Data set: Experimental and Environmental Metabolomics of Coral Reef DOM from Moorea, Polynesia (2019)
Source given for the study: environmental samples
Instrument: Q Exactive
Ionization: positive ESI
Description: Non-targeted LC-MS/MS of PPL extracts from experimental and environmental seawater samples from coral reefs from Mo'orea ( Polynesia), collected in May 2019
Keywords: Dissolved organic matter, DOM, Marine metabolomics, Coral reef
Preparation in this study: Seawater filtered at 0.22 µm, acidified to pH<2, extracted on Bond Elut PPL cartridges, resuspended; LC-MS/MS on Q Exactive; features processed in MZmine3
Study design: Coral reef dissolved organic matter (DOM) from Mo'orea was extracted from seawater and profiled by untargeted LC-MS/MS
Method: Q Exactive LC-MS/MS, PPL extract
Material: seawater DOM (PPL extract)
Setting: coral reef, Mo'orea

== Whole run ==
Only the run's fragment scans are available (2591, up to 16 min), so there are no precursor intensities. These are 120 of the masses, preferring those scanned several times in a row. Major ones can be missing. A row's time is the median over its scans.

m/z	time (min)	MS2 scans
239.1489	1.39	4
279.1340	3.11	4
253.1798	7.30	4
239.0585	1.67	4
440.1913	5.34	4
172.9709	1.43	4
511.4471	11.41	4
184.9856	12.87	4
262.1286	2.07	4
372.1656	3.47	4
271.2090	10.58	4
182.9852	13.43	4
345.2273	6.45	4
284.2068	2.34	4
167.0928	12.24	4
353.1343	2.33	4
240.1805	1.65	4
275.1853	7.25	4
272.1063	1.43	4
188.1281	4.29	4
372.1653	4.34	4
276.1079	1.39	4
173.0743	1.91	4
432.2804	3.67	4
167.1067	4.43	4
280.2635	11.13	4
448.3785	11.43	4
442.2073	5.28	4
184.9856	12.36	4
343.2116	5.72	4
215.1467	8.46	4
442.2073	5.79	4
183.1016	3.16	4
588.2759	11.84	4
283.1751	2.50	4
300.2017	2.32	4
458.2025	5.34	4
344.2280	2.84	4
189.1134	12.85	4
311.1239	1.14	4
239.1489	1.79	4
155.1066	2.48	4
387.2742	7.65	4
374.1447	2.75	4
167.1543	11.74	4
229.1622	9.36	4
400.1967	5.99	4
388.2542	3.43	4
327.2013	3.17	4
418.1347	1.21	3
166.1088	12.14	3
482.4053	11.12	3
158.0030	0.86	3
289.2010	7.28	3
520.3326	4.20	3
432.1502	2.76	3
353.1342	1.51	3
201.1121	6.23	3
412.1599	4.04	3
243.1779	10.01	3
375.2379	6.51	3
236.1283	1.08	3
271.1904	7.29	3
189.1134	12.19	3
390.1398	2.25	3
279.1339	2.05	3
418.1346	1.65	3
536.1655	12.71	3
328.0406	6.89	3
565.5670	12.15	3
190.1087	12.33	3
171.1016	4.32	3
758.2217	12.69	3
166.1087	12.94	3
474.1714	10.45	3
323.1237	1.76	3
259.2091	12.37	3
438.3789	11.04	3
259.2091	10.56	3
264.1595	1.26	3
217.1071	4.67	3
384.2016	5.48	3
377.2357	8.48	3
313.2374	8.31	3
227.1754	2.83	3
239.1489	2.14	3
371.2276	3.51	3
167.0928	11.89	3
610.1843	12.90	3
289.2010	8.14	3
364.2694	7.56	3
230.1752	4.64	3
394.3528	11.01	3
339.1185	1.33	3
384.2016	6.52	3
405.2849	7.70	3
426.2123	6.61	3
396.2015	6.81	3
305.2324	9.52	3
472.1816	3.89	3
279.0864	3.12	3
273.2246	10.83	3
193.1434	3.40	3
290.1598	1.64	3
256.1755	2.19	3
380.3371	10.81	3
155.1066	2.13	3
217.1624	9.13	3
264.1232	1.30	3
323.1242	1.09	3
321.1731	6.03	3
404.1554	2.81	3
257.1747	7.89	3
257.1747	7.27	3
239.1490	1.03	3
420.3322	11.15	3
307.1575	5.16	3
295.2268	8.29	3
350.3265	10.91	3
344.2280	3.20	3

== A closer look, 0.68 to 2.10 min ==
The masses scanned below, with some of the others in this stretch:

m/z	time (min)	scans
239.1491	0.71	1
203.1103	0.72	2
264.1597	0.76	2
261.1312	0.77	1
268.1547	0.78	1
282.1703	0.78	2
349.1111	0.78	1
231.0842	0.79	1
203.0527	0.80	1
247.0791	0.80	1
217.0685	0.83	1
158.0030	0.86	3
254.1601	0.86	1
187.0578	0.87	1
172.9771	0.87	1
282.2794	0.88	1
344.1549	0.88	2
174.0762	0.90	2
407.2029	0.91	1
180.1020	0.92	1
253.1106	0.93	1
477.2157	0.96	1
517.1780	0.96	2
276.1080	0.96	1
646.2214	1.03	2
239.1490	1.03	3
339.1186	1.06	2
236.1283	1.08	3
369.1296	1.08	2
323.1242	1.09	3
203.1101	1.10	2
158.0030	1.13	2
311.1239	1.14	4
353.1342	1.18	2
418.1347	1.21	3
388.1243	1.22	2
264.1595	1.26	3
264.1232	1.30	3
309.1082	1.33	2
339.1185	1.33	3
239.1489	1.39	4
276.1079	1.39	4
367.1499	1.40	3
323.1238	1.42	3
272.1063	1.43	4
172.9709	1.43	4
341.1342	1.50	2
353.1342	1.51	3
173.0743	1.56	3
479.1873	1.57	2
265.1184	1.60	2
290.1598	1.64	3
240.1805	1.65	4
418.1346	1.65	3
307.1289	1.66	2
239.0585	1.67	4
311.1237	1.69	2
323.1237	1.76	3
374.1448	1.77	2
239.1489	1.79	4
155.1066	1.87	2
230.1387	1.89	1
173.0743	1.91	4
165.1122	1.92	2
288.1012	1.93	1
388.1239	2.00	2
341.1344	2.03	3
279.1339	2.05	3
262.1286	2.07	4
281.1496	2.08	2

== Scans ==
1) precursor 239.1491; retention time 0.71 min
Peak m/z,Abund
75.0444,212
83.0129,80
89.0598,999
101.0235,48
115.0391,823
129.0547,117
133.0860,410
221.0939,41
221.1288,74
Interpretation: [M+H]+ of C10H22O6, probably pentaethylene glycol, OCCOCCOCCOCCOCCO. Confidence 0.84. Class: Organooxygen compounds.
Peak formulas, by exact mass:
  75.0444 = C3H7O2+
  83.0129 = C4H3O2+
  89.0598 = C4H9O2+ (piece *CCOCCO)
  101.0235 = C4H5O3+
  115.0391 = C5H7O3+
  129.0547 = C6H9O3+
  133.0860 = C6H13O3+ (piece *CCOCCOCCO)
Candidates for C10H22O6 [M+H]+, with the chance of each:
  pentaethylene glycol, OCCOCCOCCOCCOCCO (0.84)
  not listed (0.16)

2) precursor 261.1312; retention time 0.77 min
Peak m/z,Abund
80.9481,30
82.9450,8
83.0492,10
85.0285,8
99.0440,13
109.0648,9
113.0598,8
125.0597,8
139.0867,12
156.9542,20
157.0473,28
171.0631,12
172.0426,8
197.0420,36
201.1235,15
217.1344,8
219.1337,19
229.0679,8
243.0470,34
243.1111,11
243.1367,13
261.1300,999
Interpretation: Appears at about the same time as scan 1, and together they fit one molecule, C10H22O6, as [M+H]+ there and [M+Na]+ here. So this ion is probably C10H22NaO6+.

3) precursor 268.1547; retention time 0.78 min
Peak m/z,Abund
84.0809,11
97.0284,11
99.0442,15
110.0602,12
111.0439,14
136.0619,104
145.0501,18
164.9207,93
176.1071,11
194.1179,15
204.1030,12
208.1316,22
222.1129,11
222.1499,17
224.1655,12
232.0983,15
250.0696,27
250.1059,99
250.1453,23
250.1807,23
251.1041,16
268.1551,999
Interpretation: Tentative composition C14H22NO4+. A better scan would help confirm this.

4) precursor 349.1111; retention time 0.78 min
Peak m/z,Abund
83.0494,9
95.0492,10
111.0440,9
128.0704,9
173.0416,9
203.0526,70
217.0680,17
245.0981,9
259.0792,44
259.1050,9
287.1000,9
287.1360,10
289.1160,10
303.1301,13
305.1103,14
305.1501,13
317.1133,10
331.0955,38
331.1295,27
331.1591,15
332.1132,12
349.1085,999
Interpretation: Neutral losses: C5H8O4 to 217.0680, C6H10O4 to 203.0526. By mass alone: 128.0704 C6H10NO2+, 111.0440 C6H7O2+, 95.0492 C6H7O+, 83.0494 C5H7O+.

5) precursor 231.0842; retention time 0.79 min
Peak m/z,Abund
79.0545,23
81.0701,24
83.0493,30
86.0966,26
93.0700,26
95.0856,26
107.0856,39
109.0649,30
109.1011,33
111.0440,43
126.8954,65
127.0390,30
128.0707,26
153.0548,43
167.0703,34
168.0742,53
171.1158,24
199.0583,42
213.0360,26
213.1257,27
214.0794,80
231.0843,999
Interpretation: Neutral losses: CH4O to 199.0583. By mass alone: 128.0707 C6H10NO2+, 111.0440 C6H7O2+, 107.0856 C8H11+, 93.0700 C7H9+, 81.0701 C6H9+, 79.0545 C6H7+.

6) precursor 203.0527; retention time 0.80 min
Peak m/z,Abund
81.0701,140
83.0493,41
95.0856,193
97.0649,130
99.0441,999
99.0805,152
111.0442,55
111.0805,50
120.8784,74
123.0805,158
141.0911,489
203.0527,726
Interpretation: Tentative composition C6H12NaO6+. A better scan would help confirm this. Confidence 0.74.
Peak formulas, by exact mass:
  83.0493 = C5H7O+
  99.0441 = C5H7O2+
  111.0442 = C6H7O2+
  203.0527 = C6H12NaO6+ (precursor)

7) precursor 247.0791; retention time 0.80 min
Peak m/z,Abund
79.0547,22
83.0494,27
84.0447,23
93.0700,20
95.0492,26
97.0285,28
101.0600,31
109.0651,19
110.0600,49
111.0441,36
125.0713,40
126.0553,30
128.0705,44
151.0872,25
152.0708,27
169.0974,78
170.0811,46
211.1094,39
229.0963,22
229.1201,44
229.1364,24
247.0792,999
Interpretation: Tentative composition C8H16NaO7+.

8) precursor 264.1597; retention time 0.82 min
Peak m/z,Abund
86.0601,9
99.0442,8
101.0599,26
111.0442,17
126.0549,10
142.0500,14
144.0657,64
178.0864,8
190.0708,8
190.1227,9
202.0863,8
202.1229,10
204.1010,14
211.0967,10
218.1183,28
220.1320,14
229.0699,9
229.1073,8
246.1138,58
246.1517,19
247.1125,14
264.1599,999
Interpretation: Tentative composition C15H22NO3+. Confidence 0.89.
Peak formulas, by exact mass:
  86.0601 = C4H8NO+
  99.0442 = C5H7O2+
  101.0599 = C5H9O2+
  111.0442 = C6H7O2+
  126.0549 = C6H8NO2+
  142.0500 = C6H8NO3+
  144.0657 = C6H10NO3+
  178.0864 = C10H12NO2+ (C5H10O lost)
  190.1227 = C12H16NO+ (C3H6O2 lost)
  202.0863 = C12H12NO2+
  202.1229 = C13H16NO+ (C2H6O2 lost)
  204.1010 = C12H14NO2+ (C3H8O lost)
  218.1183 = C13H16NO2+ (C2H6O lost)
  264.1599 = C15H22NO3+ (precursor)

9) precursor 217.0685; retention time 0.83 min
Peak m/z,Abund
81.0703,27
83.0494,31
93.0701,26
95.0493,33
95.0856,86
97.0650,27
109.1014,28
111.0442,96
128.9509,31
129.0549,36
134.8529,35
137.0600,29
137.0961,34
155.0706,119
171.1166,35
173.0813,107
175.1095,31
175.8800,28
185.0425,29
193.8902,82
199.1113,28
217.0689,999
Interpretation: C7H14NaO6+; most likely C7H14O6 as [M+Na]+. No structure assigned.

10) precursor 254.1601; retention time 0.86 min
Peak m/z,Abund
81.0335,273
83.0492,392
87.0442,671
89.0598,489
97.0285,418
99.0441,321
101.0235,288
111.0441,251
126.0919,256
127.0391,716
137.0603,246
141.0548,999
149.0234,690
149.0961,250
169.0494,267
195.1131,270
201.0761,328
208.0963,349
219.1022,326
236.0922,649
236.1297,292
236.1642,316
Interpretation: Ion formula C10H24NO6+; adduct and structure open. A better scan would help confirm this. Confidence 0.91.
Peak formulas, by exact mass:
  81.0335 = C5H5O+
  83.0492 = C5H7O+
  87.0442 = C4H7O2+
  89.0598 = C4H9O2+
  97.0285 = C5H5O2+
  99.0441 = C5H7O2+
  101.0235 = C4H5O3+
  111.0441 = C6H7O2+
  127.0391 = C6H7O3+
  137.0603 = C8H9O2+
  141.0548 = C7H9O3+

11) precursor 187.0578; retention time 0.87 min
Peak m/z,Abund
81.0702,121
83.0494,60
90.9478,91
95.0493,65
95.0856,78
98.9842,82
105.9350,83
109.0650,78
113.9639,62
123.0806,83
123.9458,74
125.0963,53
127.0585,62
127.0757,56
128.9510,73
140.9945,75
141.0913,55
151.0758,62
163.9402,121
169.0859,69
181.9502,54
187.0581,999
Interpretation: Tentative composition C6H12NaO5+. A better scan would help confirm this.

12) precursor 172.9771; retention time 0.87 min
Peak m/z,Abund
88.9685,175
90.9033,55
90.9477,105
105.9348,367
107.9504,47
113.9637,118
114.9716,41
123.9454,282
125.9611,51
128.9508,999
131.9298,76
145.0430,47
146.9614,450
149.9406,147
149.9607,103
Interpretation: Reads as inorganic or metal-containing ion. Confidence 0.80.

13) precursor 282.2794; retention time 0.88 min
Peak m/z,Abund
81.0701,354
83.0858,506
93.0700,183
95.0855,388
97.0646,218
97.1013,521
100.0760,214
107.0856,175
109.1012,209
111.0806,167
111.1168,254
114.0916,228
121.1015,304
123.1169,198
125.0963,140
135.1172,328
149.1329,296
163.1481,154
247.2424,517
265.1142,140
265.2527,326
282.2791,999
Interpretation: A weak lead: FA 18:1 amide, C18H35NO, [M+H]+. Confidence 0.62.
Peak formulas, by exact mass:
  81.0701 = C6H9+
  83.0858 = C6H11+
  93.0700 = C7H9+
  95.0855 = C7H11+
  97.0646 = C6H9O+
  97.1013 = C7H13+
  100.0760 = C5H10NO+
  107.0856 = C8H11+
  109.1012 = C8H13+
  111.0806 = C7H11O+
  111.1168 = C8H15+
  114.0916 = C6H12NO+
  121.1015 = C9H13+
  123.1169 = C9H15+
  125.0963 = C8H13O+
  135.1172 = C10H15+
  149.1329 = C11H17+
  247.2424 = C18H31+ (H2O + NH3 lost)
  265.2527 = C18H33O+ (NH3 lost)
  282.2791 = C18H36NO+ (precursor)

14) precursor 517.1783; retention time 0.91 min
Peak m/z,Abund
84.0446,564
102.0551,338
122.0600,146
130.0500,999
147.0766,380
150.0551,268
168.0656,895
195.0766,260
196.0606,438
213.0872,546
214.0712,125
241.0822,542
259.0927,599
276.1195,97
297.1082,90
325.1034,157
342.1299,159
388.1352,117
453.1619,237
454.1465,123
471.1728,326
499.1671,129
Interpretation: Tentative composition C20H29N4O12+. Confidence 0.80. Class: Carboxylic acids and derivatives.
Peak formulas, by exact mass:
  84.0446 = C4H6NO+
  102.0551 = C4H8NO2+
  122.0600 = C7H8NO+
  130.0500 = C5H8NO3+
  147.0766 = C5H11N2O3+
  150.0551 = C8H8NO2+
  168.0656 = C8H10NO3+
  195.0766 = C9H11N2O3+
  196.0606 = C9H10NO4+
  213.0872 = C9H13N2O4+
  214.0712 = C9H12NO5+
  241.0822 = C10H13N2O5+
  259.0927 = C10H15N2O6+
  276.1195 = C10H18N3O6+
  297.1082 = C13H17N2O6+
  325.1034 = C14H17N2O7+
  342.1299 = C14H20N3O7+
  388.1352 = C15H22N3O9+
  453.1619 = C19H25N4O9+ (CH2O2 + H2O lost)
  454.1465 = C19H24N3O10+ (CH5NO2 lost)
  471.1728 = C19H27N4O10+ (CH2O2 lost)
  499.1671 = C20H27N4O11+ (H2O lost)

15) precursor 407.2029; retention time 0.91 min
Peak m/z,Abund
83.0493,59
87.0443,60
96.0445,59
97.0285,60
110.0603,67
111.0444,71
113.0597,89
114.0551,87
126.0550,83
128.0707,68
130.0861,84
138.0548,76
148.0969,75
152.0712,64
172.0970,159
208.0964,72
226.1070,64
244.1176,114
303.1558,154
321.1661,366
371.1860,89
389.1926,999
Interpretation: Tentative formulas, best first: C17H31N2O9+ 0.76. If right, neutral C17H30N2O9, [M+H]+. If C17H31N2O9+: assigned product ions: 389.1926 C17H29N2O8+, 321.1661 C13H25N2O7+, 303.1558 C13H23N2O6+, 244.1176 C11H18NO5+, 226.1070 C11H16NO4+, 208.0964 C11H14NO3+, 172.0970 C8H14NO3+, 152.0712 C8H10NO2+, 148.0969 C6H14NO3+, 138.0548 C7H8NO2+, 130.0861 C6H12NO2+, 128.0707 C6H10NO2+, 126.0550 C6H8NO2+, 114.0551 C5H8NO2+, 113.0597 C6H9O2+, 111.0444 C6H7O2+, 110.0603 C6H8NO+, 97.0285 C5H5O2+, 96.0445 C5H6NO+, 87.0443 C4H7O2+, 83.0493 C5H7O+. Neutral losses: H2O to 389.1926.

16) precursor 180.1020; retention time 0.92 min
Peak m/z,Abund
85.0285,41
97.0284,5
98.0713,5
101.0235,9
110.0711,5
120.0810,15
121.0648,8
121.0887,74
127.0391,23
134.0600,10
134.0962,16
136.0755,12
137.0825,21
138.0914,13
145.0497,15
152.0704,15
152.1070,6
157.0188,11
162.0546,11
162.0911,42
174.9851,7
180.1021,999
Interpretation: Tentative formulas, best first: C10H14NO2+ 0.89. If right, neutral C10H13NO2, [M+H]+. If C10H14NO2+: assigned product ions: 162.0911 C10H12NO+, 152.1070 C9H14NO+, 152.0704 C8H10NO2+, 138.0914 C8H12NO+, 136.0755 C8H10NO+, 134.0962 C9H12N+, 134.0600 C8H8NO+, 121.0648 C8H9O+, 120.0810 C8H10N+, 97.0284 C5H5O2+, 85.0285 C4H5O2+. Neutral losses: H2O to 162.0911, C2H4 to 152.0704, CH2O2 to 134.0962, C2H4O2 to 120.0810.

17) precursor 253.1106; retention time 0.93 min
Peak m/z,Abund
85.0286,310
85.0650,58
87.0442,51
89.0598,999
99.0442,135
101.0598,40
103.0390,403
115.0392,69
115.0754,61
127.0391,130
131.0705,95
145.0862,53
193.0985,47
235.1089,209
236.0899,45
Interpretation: Tentative formulas, best first: C10H21O5S+ 0.34. By mass alone: 145.0862 C7H13O3+, 131.0705 C6H11O3+, 115.0754 C6H11O2+, 103.0390 C4H7O3+, 89.0598 C4H9O2+, 87.0442 C4H7O2+, 85.0650 C5H9O+. Possible markers: 89.0598 (polyethylene glycol unit).

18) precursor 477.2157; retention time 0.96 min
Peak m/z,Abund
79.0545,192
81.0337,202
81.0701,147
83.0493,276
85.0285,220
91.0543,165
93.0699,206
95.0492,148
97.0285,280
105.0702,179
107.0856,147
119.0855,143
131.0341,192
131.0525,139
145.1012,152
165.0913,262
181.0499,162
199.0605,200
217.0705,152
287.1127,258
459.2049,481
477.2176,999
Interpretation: Tentative formulas, best first: C22H39O7P2+ 0.36; C22H37O9S+ 0.25. Neutral losses: H2O to 459.2049. By mass alone: 165.0913 C10H13O2+, 145.1012 C11H13+, 131.0341 C5H7O4+, 119.0855 C9H11+, 107.0856 C8H11+, 105.0702 C8H9+, 97.0285 C5H5O2+, 95.0492 C6H7O+, 93.0699 C7H9+, 91.0543 C7H7+, 85.0285 C4H5O2+, 83.0493 C5H7O+, 81.0701 C6H9+, 81.0337 C5H5O+, 79.0545 C6H7+. Possible markers: 91.0543 (benzyl or tropylium).

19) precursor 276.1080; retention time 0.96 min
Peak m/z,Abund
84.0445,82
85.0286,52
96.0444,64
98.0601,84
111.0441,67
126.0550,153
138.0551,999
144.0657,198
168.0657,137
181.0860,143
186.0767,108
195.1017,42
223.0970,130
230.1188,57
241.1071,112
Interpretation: [M+H-H2O]+ of C11H19NO8, probably N-Acetylmuramic Acid, CC(=O)NC1C(O)OC(CO)C(O)C1OC(C)C(=O)O. Confidence 0.73. Class: Organooxygen compounds.
Peak formulas, by exact mass:
  84.0445 = C4H6NO+
  85.0286 = C4H5O2+
  96.0444 = C5H6NO+
  98.0601 = C5H8NO+
  111.0441 = C6H7O2+
  126.0550 = C6H8NO2+
  138.0551 = C7H8NO2+
  144.0657 = C6H10NO3+
  168.0657 = C8H10NO3+
  181.0860 = C10H13O3+ (CH5NO4 lost)
  186.0767 = C8H12NO4+ (C3H6O3 lost)
Candidates, with the chance of each:
  N-Acetylmuramic Acid, CC(=O)NC1C(O)OC(CO)C(O)C1OC(C)C(=O)O as [M+H-H2O]+ (0.73)
  CC(O)=NC1C2OCC(O2)C(O)C1OC(C)C(=O)O as [M+H]+ (0.13)
  not listed (0.14)

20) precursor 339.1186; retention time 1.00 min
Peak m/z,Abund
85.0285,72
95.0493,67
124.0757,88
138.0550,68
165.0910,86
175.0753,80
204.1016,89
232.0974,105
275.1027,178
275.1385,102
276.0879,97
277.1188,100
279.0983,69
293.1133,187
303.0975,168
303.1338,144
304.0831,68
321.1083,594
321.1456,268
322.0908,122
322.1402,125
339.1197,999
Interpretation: C15H19N2O7+; most likely C15H18N2O7 as [M+H]+. No structure assigned. Confidence 0.85.
Peak formulas, by exact mass:
  85.0285 = C4H5O2+
  95.0493 = C6H7O+
  124.0757 = C7H10NO+
  138.0550 = C7H8NO2+
  165.0910 = C10H13O2+
  175.0753 = C11H11O2+
  204.1016 = C12H14NO2+
  232.0974 = C13H14NO3+
  275.1027 = C14H15N2O4+ (CH2O2 + H2O lost)
  277.1188 = C14H17N2O4+ (CH2O3 lost)
  279.0983 = C13H15N2O5+ (C2H4O2 lost)
  293.1133 = C14H17N2O5+ (CH2O2 lost)
  303.0975 = C15H15N2O5+ (2 H2O lost)
  321.1083 = C15H17N2O6+ (H2O lost)
  339.1197 = C15H19N2O7+ (precursor)

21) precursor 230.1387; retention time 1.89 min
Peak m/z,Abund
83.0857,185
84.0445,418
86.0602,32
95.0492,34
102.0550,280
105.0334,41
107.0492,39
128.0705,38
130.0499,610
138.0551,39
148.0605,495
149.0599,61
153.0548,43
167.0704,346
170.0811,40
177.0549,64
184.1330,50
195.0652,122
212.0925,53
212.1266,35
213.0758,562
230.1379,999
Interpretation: [M+H]+ of C11H19NO4; a weak lead is 2-(cyclohexylamino)pentanedioic acid, O=C(O)CCC(NC1CCCCC1)C(=O)O or something close to it. Confidence 0.55.
Peak formulas, by exact mass:
  83.0857 = C6H11+
  84.0445 = C4H6NO+
  86.0602 = C4H8NO+
  95.0492 = C6H7O+
  102.0550 = C4H8NO2+
  105.0334 = C7H5O+
  107.0492 = C7H7O+
  128.0705 = C6H10NO2+
  130.0499 = C5H8NO3+
  148.0605 = C5H10NO4+ (C6H10 lost)
  149.0599 = C9H9O2+
  153.0548 = C8H9O3+
  167.0704 = C9H11O3+
  170.0811 = C8H12NO3+ (C3H8O lost)
  184.1330 = C10H18NO2+ (CH2O2 lost)
  230.1379 = C11H20NO4+ (precursor)
Candidates for C11H19NO4 [M+H]+, with the chance of each:
  2-(cyclohexylamino)pentanedioic acid, O=C(O)CCC(NC1CCCCC1)C(=O)O (0.18)
  not listed (0.82)

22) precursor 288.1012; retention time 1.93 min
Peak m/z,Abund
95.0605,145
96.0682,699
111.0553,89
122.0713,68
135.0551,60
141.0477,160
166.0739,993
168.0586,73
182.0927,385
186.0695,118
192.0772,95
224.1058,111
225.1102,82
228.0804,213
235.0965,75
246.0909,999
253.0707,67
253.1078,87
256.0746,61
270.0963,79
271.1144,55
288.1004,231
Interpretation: C11H18N3O4S+; most likely C11H17N3O4S as [M+H]+. No structure assigned. Confidence 0.87. Class: Carboxylic acids and derivatives.
Peak formulas, by exact mass:
  95.0605 = C5H7N2+
  111.0553 = C5H7N2O+
  122.0713 = C6H8N3+
  135.0551 = C7H7N2O+
  141.0477 = C6H9N2S+
  166.0739 = C8H10N2O2+•
  168.0586 = C7H10N3S+
  182.0927 = C8H12N3O2+
  186.0695 = C7H12N3OS+
  192.0772 = C9H10N3O2+
  228.0804 = C9H14N3O2S+ (C2H4O2 lost)
  246.0909 = C9H16N3O3S+ (C2H2O lost)
  256.0746 = C10H14N3O3S+ (CH4O lost)
  288.1004 = C11H18N3O4S+ (precursor)

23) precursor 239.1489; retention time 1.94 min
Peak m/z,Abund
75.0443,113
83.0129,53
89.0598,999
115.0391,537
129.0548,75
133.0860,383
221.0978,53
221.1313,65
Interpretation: [M+H]+ of C10H22O6, probably pentaethylene glycol, OCCOCCOCCOCCOCCO. Confidence 0.84.
Peak formulas, by exact mass:
  75.0443 = C3H7O2+
  83.0129 = C4H3O2+
  89.0598 = C4H9O2+ (piece *CCOCCO)
  115.0391 = C5H7O3+
  129.0548 = C6H9O3+
  133.0860 = C6H13O3+ (piece *CCOCCOCCO)
Candidates for C10H22O6 [M+H]+, with the chance of each:
  pentaethylene glycol, OCCOCCOCCOCCOCCO (0.84)
  not listed (0.16)

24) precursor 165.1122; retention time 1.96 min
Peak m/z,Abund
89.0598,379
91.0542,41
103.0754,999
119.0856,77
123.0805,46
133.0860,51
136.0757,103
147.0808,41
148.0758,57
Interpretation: [M+H]+ of C7H16O4; a weak lead is Triethylene glycol monomethyl ether, COCCOCCOCCO or something close to it. Confidence 0.51.
Peak formulas, by exact mass:
  89.0598 = C4H9O2+ (C3H8O2 lost)
  103.0754 = C5H11O2+ (C2H6O2 lost)
  133.0860 = C6H13O3+ (CH4O lost)
Candidates for C7H16O4 [M+H]+, with the chance of each:
  Triethylene glycol monomethyl ether, COCCOCCOCCO (0.10)
  not listed (0.90)

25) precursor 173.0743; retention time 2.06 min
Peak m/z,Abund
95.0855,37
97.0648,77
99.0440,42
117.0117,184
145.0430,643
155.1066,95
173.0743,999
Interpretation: C7H13N2OS+; most likely C7H12N2OS as [M+H]+. No structure assigned. Confidence 0.76.
Peak formulas, by exact mass:
  95.0855 = C7H11+ (H2N2OS lost)
  97.0648 = C6H9O+ (CH4N2S lost)
  117.0117 = C3H5N2OS+ (C4H8 lost)
  145.0430 = C5H9N2OS+ (C2H4 lost)
  173.0743 = C7H13N2OS+ (precursor)

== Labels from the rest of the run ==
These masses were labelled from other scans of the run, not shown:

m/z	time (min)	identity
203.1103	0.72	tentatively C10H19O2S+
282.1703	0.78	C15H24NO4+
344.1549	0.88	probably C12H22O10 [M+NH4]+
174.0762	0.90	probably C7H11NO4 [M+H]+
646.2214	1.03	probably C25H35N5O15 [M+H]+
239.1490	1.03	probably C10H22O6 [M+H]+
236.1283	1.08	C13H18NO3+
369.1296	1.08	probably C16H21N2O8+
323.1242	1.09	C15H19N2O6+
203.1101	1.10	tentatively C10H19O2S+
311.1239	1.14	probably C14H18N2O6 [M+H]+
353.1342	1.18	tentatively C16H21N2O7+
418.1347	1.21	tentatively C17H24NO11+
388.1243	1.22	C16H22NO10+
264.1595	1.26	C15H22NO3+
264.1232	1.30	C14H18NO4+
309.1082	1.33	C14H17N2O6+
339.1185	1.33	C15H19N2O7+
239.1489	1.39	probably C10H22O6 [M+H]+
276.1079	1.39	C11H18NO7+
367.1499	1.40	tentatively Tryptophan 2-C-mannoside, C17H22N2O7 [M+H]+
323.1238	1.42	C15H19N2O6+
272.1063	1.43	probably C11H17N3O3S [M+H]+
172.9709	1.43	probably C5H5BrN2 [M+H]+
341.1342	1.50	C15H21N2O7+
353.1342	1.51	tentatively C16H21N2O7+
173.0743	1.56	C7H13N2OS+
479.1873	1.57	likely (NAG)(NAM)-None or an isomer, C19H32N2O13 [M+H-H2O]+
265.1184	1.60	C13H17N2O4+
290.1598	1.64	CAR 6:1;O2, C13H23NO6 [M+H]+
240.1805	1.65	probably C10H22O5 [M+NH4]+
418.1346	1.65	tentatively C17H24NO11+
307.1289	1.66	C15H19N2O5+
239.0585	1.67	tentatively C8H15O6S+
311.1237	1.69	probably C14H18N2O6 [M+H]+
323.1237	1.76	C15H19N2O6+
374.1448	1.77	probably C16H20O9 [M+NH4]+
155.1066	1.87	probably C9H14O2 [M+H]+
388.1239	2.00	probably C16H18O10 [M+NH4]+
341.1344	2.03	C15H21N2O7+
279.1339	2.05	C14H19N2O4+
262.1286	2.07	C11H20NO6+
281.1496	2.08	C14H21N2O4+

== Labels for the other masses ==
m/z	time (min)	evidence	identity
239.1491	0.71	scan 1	likely pentaethylene glycol, C10H22O6 [M+H]+, usually a lab contaminant
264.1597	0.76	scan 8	tentatively C15H22NO3+
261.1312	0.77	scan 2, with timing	probably [M+Na]+ of the molecule that gives 239.1491 (likely pentaethylene glycol), usually a lab contaminant
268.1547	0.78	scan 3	tentatively C14H22NO4+
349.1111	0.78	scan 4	unknown
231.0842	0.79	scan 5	unknown
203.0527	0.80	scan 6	tentatively C6H12NaO6+
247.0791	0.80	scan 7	tentatively C8H16NaO7+
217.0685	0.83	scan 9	probably C7H14O6 [M+Na]+
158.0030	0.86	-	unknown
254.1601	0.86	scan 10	probably C10H24NO6+
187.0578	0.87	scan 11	tentatively C6H12NaO5+
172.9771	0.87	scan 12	probably an inorganic or metal-containing ion
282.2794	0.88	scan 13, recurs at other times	tentatively FA 18:1 amide, C18H35NO [M+H]+, usually a lab contaminant (perhaps background, or a peak's tail)
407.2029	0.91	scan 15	unknown
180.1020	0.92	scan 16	unknown
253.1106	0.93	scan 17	unknown
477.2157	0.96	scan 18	unknown
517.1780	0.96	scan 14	tentatively C20H29N4O12+
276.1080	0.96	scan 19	likely N-Acetylmuramic Acid, C11H19NO8 [M+H-H2O]+
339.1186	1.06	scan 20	probably C15H18N2O7 [M+H]+
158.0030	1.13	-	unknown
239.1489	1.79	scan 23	likely pentaethylene glycol, C10H22O6 [M+H]+, usually a lab contaminant
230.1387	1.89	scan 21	tentatively 2-(cyclohexylamino)pentanedioic acid or an isomer, C11H19NO4 [M+H]+
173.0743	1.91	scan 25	probably C7H12N2OS [M+H]+
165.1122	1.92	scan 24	tentatively Triethylene glycol monomethyl ether or an isomer, C7H16O4 [M+H]+, usually a lab contaminant
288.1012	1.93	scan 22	probably C11H17N3O4S [M+H]+

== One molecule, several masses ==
- At 0.71 min, 2 masses probably come from one molecule, likely pentaethylene glycol (C10H22O6), usually a lab contaminant: 239.1491 [M+H]+ and 261.1312 [M+Na]+.